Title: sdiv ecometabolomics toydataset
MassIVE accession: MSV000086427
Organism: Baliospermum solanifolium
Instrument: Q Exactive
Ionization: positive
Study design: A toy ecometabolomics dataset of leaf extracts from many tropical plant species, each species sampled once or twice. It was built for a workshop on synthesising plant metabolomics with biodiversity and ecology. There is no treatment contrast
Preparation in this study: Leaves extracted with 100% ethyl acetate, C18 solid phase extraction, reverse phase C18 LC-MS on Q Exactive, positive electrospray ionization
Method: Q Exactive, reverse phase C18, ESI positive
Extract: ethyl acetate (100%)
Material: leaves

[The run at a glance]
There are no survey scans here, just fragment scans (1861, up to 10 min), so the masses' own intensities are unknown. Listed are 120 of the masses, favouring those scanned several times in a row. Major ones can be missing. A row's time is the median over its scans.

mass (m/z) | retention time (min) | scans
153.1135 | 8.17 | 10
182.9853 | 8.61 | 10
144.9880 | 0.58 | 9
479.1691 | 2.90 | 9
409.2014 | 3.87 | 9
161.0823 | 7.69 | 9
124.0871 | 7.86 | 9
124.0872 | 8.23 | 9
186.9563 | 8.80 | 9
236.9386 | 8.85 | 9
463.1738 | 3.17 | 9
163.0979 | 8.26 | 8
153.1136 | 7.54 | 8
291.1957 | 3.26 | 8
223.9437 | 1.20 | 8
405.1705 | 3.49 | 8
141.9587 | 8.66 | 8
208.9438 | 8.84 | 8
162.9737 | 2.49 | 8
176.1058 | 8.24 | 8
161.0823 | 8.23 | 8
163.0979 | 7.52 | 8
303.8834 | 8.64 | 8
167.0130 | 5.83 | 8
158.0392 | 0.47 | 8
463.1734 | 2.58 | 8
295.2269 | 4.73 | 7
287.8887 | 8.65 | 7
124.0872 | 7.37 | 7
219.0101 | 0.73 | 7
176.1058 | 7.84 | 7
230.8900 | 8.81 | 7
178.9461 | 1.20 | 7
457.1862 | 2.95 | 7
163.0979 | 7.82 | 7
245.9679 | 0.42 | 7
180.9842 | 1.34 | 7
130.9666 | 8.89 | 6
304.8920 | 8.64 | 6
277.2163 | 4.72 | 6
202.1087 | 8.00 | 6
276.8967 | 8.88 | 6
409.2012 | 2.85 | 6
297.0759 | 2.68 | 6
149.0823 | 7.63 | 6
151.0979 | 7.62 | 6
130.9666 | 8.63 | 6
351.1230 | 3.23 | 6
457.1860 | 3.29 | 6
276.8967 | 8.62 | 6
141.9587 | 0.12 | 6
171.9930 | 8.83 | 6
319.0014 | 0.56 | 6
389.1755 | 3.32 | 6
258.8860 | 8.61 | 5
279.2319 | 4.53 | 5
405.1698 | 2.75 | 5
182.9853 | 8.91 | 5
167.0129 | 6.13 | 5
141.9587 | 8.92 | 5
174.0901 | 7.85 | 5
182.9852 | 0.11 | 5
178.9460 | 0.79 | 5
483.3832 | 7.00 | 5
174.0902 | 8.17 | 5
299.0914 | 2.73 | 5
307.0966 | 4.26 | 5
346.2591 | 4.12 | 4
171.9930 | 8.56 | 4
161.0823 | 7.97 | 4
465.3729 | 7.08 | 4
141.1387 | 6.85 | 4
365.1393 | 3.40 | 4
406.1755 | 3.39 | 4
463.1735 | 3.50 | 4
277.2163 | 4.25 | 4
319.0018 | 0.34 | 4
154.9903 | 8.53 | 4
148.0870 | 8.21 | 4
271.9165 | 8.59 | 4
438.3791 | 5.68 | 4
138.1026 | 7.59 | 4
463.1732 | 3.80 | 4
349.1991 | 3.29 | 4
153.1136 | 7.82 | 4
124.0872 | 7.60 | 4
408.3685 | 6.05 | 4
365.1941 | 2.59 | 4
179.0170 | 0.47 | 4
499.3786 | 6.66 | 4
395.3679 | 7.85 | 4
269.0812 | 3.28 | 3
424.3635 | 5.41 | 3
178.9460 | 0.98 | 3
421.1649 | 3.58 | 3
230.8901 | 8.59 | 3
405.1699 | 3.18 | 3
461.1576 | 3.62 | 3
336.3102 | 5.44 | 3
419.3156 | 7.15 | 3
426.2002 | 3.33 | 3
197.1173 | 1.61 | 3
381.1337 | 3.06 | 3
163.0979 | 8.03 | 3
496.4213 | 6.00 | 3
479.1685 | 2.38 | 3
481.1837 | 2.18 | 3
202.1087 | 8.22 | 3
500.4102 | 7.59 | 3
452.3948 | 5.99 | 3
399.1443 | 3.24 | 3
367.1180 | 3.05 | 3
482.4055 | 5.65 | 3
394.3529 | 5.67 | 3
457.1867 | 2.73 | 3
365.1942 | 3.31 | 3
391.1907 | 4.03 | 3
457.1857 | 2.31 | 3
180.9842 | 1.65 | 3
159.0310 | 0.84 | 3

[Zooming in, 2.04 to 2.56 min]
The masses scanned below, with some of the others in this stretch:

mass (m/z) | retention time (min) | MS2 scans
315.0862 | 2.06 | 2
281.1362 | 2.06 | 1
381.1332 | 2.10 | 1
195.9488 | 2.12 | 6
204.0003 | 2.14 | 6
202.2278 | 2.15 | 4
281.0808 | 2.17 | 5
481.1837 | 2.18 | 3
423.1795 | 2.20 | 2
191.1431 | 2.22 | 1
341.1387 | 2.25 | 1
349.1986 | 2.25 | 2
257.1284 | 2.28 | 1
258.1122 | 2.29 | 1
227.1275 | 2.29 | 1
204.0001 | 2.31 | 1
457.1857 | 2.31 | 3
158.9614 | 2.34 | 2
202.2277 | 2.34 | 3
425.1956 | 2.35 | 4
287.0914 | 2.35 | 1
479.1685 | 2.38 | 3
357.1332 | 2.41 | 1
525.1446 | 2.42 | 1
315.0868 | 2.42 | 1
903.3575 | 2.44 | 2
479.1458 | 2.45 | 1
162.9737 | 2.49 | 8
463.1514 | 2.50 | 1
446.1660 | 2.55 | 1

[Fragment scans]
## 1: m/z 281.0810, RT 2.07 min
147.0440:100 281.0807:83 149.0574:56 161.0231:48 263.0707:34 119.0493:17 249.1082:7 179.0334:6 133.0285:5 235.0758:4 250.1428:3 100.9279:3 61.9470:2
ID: C17H13O4+; most likely C17H12O4 as [M+H]+. No structure assigned. Class: Linear 1,3-diarylpropanoids.
Possible structures for C17H12O4 [M+H]+ (probability): O=C(C=Cc1ccc(O)cc1)c1ccc2occc2c1O, p=0.18; Furano(2'',3'',7,6)-4'-hydroxyflavanone, O=C1CC(c2ccc(O)cc2)Oc2cc3occc3cc21, p=0.06; other, p=0.76
Annotated peaks: 281.0807 C17H13O4+ (precursor); 263.0707 C17H11O3+ loss of H2O; 161.0231 C9H5O3+; 147.0440 C9H7O2+; 133.0285 C8H5O2+; 119.0493 C8H7O+

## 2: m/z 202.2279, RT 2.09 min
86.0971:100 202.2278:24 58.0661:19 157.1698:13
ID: The ion is C11H28N3+. Class: Organonitrogen compounds.
Possible structures for C11H27N3 [M+H]+ (probability): 2,6,10-Trimethyl-2,6,10-triazaundecane, CN(C)CCCN(C)CCCN(C)C, p=0.51; other, p=0.49
Annotated peaks: 202.2278 C11H28N3+ (precursor); 157.1698 C9H21N2+ loss of C2H7N; 86.0971 C5H12N+; 58.0661 C3H8N+

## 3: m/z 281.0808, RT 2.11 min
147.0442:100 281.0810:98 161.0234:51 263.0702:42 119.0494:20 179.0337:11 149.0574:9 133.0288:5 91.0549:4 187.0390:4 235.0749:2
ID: The ion is C17H13O4+. Class: Linear 1,3-diarylpropanoids.
Annotated peaks: 281.0810 C17H13O4+ (precursor); 263.0702 C17H11O3+ loss of H2O; 179.0337 C9H7O4+; 161.0234 C9H5O3+; 147.0442 C9H7O2+; 133.0288 C8H5O2+; 119.0494 C8H7O+

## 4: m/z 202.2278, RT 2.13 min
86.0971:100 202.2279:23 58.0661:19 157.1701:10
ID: The ion is C11H28N3+. Class: Organonitrogen compounds.
Possible structures for C11H27N3 [M+H]+ (probability): 2,6,10-Trimethyl-2,6,10-triazaundecane, CN(C)CCCN(C)CCCN(C)C, p=0.51; other, p=0.49
Annotated peaks: 202.2279 C11H28N3+ (precursor); 157.1701 C9H21N2+ loss of C2H7N; 86.0971 C5H12N+; 58.0661 C3H8N+

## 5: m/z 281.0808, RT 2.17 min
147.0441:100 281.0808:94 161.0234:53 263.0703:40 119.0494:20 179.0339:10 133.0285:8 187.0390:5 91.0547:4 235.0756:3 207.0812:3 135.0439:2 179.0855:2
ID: The ion is C17H13O4+. Class: Linear 1,3-diarylpropanoids.
Annotated peaks: 281.0808 C17H13O4+ (precursor); 263.0703 C17H11O3+ loss of H2O; 187.0390 C11H7O3+ loss of C6H6O; 179.0339 C9H7O4+; 161.0234 C9H5O3+; 147.0441 C9H7O2+; 133.0285 C8H5O2+; 119.0494 C8H7O+

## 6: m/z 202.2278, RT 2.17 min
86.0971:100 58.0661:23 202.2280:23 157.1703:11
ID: The ion is C11H28N3+.
Possible structures for C11H27N3 [M+H]+ (probability): 2,6,10-Trimethyl-2,6,10-triazaundecane, CN(C)CCCN(C)CCCN(C)C, p=0.51; other, p=0.49
Annotated peaks: 202.2280 C11H28N3+ (precursor); 157.1703 C9H21N2+ loss of C2H7N; 86.0971 C5H12N+; 58.0661 C3H8N+

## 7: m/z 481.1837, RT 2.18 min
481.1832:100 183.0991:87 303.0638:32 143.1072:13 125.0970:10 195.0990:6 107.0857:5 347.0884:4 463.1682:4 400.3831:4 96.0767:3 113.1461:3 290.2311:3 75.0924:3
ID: Best ion formula, uncertain: C25H30NaO8+.
Possible structures for C25H30O8 [M+Na]+ (probability): CC(C)(O)C(O)CCC(C)(O)C1Oc2ccc(C(=O)C=Cc3ccc(O)cc3)c(O)c2C1O, p=0.11; other, p=0.89
Annotated peaks: 481.1832 C25H30NaO8+ (precursor); 303.0638 C17H12NaO4+; 195.0990 C9H16NaO3+; 183.0991 C8H16NaO3+; 143.1072 C8H15O2+; 125.0970 C8H13O+; 107.0857 C8H11+

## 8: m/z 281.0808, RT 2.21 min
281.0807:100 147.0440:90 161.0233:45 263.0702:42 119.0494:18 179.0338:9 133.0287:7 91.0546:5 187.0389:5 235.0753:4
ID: C17H13O4+; most likely C17H12O4 as [M+H]+. No structure assigned. Class: Linear 1,3-diarylpropanoids.
Possible structures for C17H12O4 [M+H]+ (probability): O=C(C=Cc1ccc(O)cc1)c1ccc2occc2c1O, p=0.18; Furano(2'',3'',7,6)-4'-hydroxyflavanone, O=C1CC(c2ccc(O)cc2)Oc2cc3occc3cc21, p=0.06; other, p=0.76
Annotated peaks: 281.0807 C17H13O4+ (precursor); 263.0702 C17H11O3+ loss of H2O; 235.0753 C16H11O2+ loss of CH2O2; 187.0389 C11H7O3+ loss of C6H6O; 179.0338 C9H7O4+; 161.0233 C9H5O3+; 147.0440 C9H7O2+; 133.0287 C8H5O2+; 119.0494 C8H7O+; 91.0546 C7H7+

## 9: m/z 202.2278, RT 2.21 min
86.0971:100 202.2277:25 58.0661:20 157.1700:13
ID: The ion is C11H28N3+.
Possible structures for C11H27N3 [M+H]+ (probability): 2,6,10-Trimethyl-2,6,10-triazaundecane, CN(C)CCCN(C)CCCN(C)C, p=0.51; other, p=0.49
Annotated peaks: 202.2277 C11H28N3+ (precursor); 157.1700 C9H21N2+ loss of C2H7N; 86.0971 C5H12N+; 58.0661 C3H8N+

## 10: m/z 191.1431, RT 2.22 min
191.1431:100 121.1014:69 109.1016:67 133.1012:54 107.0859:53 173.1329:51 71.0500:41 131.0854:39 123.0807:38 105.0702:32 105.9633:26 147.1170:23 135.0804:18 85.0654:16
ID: The ion is C13H19O+.
Annotated peaks: 191.1431 C13H19O+ (precursor); 173.1329 C13H17+ loss of H2O; 147.1170 C11H15+ loss of C2H4O; 135.0804 C9H11O+ loss of C4H8; 133.1012 C10H13+ loss of C3H6O; 131.0854 C10H11+ loss of C3H8O; 123.0807 C8H11O+ loss of C5H8; 121.1014 C9H13+ loss of C4H6O; 109.1016 C8H13+ loss of C5H6O; 107.0859 C8H11+ loss of C5H8O; 105.0702 C8H9+ loss of C5H10O; 85.0654 C5H9O+; 71.0500 C4H7O+

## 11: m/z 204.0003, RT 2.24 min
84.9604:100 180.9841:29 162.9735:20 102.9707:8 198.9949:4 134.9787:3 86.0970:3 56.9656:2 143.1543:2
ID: Reads as inorganic or metal-containing ion.

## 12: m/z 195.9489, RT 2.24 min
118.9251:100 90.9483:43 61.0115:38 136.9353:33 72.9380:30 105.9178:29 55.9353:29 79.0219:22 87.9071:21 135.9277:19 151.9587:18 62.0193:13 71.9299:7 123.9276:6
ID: Reads as inorganic or metal-containing ion.

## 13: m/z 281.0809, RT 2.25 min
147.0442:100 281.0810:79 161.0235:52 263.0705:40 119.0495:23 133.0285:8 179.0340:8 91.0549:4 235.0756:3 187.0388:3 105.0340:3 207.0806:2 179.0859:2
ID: The ion is C17H13O4+.
Annotated peaks: 281.0810 C17H13O4+ (precursor); 263.0705 C17H11O3+ loss of H2O; 179.0340 C9H7O4+; 161.0235 C9H5O3+; 147.0442 C9H7O2+; 133.0285 C8H5O2+; 119.0495 C8H7O+

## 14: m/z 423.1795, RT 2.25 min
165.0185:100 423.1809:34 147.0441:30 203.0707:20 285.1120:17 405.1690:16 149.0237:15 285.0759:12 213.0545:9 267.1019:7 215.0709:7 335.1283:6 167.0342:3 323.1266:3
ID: C25H27O6+; most likely C25H26O6 as [M+H]+. No structure assigned.
Annotated peaks: 423.1809 C25H27O6+ (precursor); 335.1283 C21H19O4+ loss of C4H8O2; 285.1120 C17H17O4+; 285.0759 C16H13O5+; 267.1019 C17H15O3+; 215.0709 C13H11O3+; 213.0545 C13H9O3+; 203.0707 C12H11O3+; 165.0185 C8H5O4+; 149.0237 C8H5O3+; 147.0441 C9H7O2+

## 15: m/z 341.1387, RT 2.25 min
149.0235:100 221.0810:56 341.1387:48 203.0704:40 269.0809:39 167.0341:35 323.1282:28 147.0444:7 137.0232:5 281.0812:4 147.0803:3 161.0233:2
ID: The ion is C20H21O5+.
Annotated peaks: 341.1387 C20H21O5+ (precursor); 323.1282 C20H19O4+ loss of H2O; 281.0812 C17H13O4+ loss of C3H8O; 269.0809 C16H13O4+ loss of C4H8O; 221.0810 C12H13O4+; 203.0704 C12H11O3+; 167.0341 C8H7O4+; 149.0235 C8H5O3+; 147.0444 C9H7O2+; 137.0232 C7H5O3+

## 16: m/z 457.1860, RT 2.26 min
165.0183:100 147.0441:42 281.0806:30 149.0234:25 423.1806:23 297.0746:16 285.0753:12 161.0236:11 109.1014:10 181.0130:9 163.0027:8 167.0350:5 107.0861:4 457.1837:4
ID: C25H29O8+; most likely C25H28O8 as [M+H]+. No structure assigned. Class: Linear 1,3-diarylpropanoids.
Annotated peaks: 457.1837 C25H29O8+ (precursor); 181.0130 C8H5O5+; 167.0350 C8H7O4+; 165.0183 C8H5O4+; 161.0236 C9H5O3+; 149.0234 C8H5O3+; 147.0441 C9H7O2+; 109.1014 C8H13+; 107.0861 C8H11+

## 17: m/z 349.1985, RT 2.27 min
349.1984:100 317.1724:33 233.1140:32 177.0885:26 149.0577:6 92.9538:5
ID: C18H30NaO5+; most likely C18H30O5 as [M+Na]+. No structure assigned. This scan alone may not settle the call.
Annotated peaks: 349.1984 C18H30NaO5+ (precursor); 317.1724 C17H26NaO4+ loss of CH4O; 177.0885 C9H14NaO2+; 149.0577 C7H10NaO2+

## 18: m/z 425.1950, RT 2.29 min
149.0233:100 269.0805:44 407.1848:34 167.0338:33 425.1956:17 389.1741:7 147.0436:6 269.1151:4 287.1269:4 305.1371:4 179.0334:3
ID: C25H29O6+; most likely C25H28O6 as [M+H]+. No structure assigned.
Possible structures for C25H28O6 [M+H]+ (probability): C=C(C)C1CCC(C)(C(O)Cc2c(O)ccc(C(=O)C=Cc3ccc(O)cc3)c2O)O1, p=0.06; C=C(C)C(O)CCC1(C)Oc2ccc3c(c2CC1O)OC(c1ccc(O)cc1)CC3=O (in silico), p=0.04; other, p=0.90
Annotated peaks: 425.1956 C25H29O6+ (precursor); 167.0338 C8H7O4+; 149.0233 C8H5O3+; 147.0436 C9H7O2+

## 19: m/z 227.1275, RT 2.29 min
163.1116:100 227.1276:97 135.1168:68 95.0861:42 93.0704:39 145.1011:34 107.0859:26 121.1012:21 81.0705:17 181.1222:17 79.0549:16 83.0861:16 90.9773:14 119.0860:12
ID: C12H19O4+; most likely C12H18O4 as [M+H]+. No structure assigned.
Annotated peaks: 227.1276 C12H19O4+ (precursor); 181.1222 C11H17O2+ loss of CH2O2; 163.1116 C11H15O+ loss of CH2O2 + H2O; 145.1011 C11H13+; 135.1168 C10H15+ loss of C2H4O4; 121.1012 C9H13+; 119.0860 C9H11+; 107.0859 C8H11+; 95.0861 C7H11+; 93.0704 C7H9+; 83.0861 C6H11+; 81.0705 C6H9+; 79.0549 C6H7+

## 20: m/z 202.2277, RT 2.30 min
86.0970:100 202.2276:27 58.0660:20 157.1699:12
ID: The ion is C11H28N3+. Class: Organonitrogen compounds.
Possible structures for C11H27N3 [M+H]+ (probability): 2,6,10-Trimethyl-2,6,10-triazaundecane, CN(C)CCCN(C)CCCN(C)C, p=0.51; other, p=0.49
Annotated peaks: 202.2276 C11H28N3+ (precursor); 157.1699 C9H21N2+ loss of C2H7N; 86.0970 C5H12N+; 58.0660 C3H8N+

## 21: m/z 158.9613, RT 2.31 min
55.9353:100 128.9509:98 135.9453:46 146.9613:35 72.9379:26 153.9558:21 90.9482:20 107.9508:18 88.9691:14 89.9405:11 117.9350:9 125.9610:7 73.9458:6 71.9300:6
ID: Reads as salt cluster ion.

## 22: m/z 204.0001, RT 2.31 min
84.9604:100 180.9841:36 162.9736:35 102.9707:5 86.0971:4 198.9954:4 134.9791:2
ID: Reads as inorganic or metal-containing ion.

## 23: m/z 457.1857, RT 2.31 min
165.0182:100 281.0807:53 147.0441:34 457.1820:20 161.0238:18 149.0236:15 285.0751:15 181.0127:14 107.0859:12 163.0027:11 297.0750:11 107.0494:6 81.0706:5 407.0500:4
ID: C25H29O8+; most likely C25H28O8 as [M+H]+. No structure assigned.
Annotated peaks: 457.1820 C25H29O8+ (precursor); 281.0807 C17H13O4+; 165.0182 C8H5O4+; 161.0238 C9H5O3+; 149.0236 C8H5O3+; 147.0441 C9H7O2+; 107.0859 C8H11+; 107.0494 C7H7O+; 81.0706 C6H9+

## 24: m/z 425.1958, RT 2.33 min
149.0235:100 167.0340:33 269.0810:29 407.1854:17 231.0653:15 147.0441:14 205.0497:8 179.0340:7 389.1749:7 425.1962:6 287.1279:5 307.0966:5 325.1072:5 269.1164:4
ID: C25H29O6+; most likely C25H28O6 as [M+H]+. No structure assigned.
Possible structures for C25H28O6 [M+H]+ (probability): C=C(C)C1CCC(C)(C(O)Cc2c(O)ccc(C(=O)C=Cc3ccc(O)cc3)c2O)O1, p=0.06; C=C(C)C(O)CCC1(C)Oc2ccc3c(c2CC1O)OC(c1ccc(O)cc1)CC3=O (in silico), p=0.04; other, p=0.90
Annotated peaks: 425.1962 C25H29O6+ (precursor); 407.1854 C25H27O5+ loss of H2O; 389.1749 C25H25O4+ loss of 2 H2O; 325.1072 C19H17O5+; 307.0966 C19H15O4+; 287.1279 C17H19O4+; 269.0810 C16H13O4+; 231.0653 C13H11O4+; 205.0497 C11H9O4+; 179.0340 C9H7O4+; 167.0340 C8H7O4+; 149.0235 C8H5O3+; 147.0441 C9H7O2+

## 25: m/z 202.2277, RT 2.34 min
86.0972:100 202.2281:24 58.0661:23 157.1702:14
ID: The ion is C11H28N3+. Class: Organonitrogen compounds.
Possible structures for C11H27N3 [M+H]+ (probability): 2,6,10-Trimethyl-2,6,10-triazaundecane, CN(C)CCCN(C)CCCN(C)C, p=0.51; other, p=0.49
Annotated peaks: 202.2281 C11H28N3+ (precursor); 157.1702 C9H21N2+ loss of C2H7N; 86.0972 C5H12N+; 58.0661 C3H8N+

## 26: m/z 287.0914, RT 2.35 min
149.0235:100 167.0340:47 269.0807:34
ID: C16H15O5+; most likely C16H14O5 as [M+H]+. No structure assigned.
Annotated peaks: 269.0807 C16H13O4+ loss of H2O; 167.0340 C8H7O4+; 149.0235 C8H5O3+

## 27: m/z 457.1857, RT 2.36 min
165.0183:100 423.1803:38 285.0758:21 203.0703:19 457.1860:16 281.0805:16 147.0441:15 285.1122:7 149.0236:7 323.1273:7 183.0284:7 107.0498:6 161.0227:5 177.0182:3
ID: C25H29O8+; most likely C25H28O8 as [M+H]+. No structure assigned.
Annotated peaks: 457.1860 C25H29O8+ (precursor); 285.1122 C17H17O4+; 285.0758 C16H13O5+; 203.0703 C12H11O3+; 165.0183 C8H5O4+; 149.0236 C8H5O3+; 147.0441 C9H7O2+; 107.0498 C7H7O+

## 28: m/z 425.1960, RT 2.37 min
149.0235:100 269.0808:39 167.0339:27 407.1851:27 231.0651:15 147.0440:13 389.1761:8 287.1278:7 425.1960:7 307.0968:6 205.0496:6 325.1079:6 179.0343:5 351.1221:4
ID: C25H29O6+; most likely C25H28O6 as [M+H]+. No structure assigned.
Possible structures for C25H28O6 [M+H]+ (probability): C=C(C)C1CCC(C)(C(O)Cc2c(O)ccc(C(=O)C=Cc3ccc(O)cc3)c2O)O1, p=0.06; C=C(C)C(O)CCC1(C)Oc2ccc3c(c2CC1O)OC(c1ccc(O)cc1)CC3=O (in silico), p=0.04; other, p=0.90
Annotated peaks: 425.1960 C25H29O6+ (precursor); 389.1761 C25H25O4+ loss of 2 H2O; 325.1079 C19H17O5+; 307.0968 C19H15O4+; 287.1278 C17H19O4+; 269.0808 C16H13O4+; 231.0651 C13H11O4+; 205.0496 C11H9O4+; 179.0343 C9H7O4+; 167.0339 C8H7O4+; 149.0235 C8H5O3+; 147.0440 C9H7O2+

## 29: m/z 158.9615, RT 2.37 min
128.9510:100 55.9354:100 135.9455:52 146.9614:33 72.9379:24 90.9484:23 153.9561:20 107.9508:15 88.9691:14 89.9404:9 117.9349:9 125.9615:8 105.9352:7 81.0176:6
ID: Reads as salt cluster ion.

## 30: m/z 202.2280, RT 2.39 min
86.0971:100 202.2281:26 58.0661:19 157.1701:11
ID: The ion is C11H28N3+. Class: Organonitrogen compounds.
Possible structures for C11H27N3 [M+H]+ (probability): 2,6,10-Trimethyl-2,6,10-triazaundecane, CN(C)CCCN(C)CCCN(C)C, p=0.51; other, p=0.49
Annotated peaks: 202.2281 C11H28N3+ (precursor); 157.1701 C9H21N2+ loss of C2H7N; 86.0971 C5H12N+; 58.0661 C3H8N+

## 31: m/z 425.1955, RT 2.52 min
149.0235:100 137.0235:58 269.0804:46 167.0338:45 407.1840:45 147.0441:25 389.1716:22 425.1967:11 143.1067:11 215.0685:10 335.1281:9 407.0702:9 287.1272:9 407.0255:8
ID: C25H29O6+; most likely C25H28O6 as [M+H]+. No structure assigned. This scan alone may not settle the call.
Annotated peaks: 425.1967 C25H29O6+ (precursor); 335.1281 C21H19O4+ loss of C4H10O2; 167.0338 C8H7O4+; 149.0235 C8H5O3+; 147.0441 C9H7O2+; 143.1067 C8H15O2+; 137.0235 C7H5O3+

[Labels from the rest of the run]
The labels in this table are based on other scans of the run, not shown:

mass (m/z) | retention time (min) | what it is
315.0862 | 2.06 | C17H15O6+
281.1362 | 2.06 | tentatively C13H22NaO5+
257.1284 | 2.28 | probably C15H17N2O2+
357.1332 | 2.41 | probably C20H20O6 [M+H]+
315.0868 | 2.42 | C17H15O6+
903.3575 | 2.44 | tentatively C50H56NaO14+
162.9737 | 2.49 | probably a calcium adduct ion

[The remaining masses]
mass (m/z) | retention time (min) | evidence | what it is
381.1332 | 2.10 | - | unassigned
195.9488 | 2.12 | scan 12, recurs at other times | probably an inorganic or metal-containing ion (perhaps background, or a peak's tail)
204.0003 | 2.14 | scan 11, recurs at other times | probably an inorganic or metal-containing ion (perhaps background, or a peak's tail)
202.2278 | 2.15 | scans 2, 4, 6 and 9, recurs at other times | C11H28N3+ (perhaps background, or a peak's tail)
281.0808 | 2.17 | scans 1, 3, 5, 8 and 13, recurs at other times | probably C17H12O4 [M+H]+ (perhaps background, or a peak's tail)
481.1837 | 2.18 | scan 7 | tentatively C25H30NaO8+
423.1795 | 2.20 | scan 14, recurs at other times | probably C25H26O6 [M+H]+ (perhaps background, or a peak's tail)
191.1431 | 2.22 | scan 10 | C13H19O+
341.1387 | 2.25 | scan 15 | C20H21O5+
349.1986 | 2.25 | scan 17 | probably C18H30O5 [M+Na]+
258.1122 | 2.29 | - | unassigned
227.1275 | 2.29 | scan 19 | probably C12H18O4 [M+H]+
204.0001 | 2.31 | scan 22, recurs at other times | probably an inorganic or metal-containing ion (perhaps background, or a peak's tail)
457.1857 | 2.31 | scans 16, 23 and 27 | probably C25H28O8 [M+H]+
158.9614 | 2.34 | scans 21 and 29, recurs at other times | probably a salt cluster ion (perhaps background, or a peak's tail)
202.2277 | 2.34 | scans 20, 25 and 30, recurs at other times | C11H28N3+ (perhaps background, or a peak's tail)
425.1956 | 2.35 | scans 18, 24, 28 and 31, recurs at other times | probably C25H28O6 [M+H]+ (perhaps background, or a peak's tail)
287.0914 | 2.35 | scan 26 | probably C16H14O5 [M+H]+
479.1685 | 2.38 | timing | probably [M+Na]+ of the molecule that gives 457.1857 (C25H28O8)
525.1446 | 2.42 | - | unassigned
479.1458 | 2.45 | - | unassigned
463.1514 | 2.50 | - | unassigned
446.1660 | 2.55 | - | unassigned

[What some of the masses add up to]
- At 2.31 min, 2 masses probably come from one molecule, C25H28O8: 457.1857 [M+H]+ and 479.1685 [M+Na]+.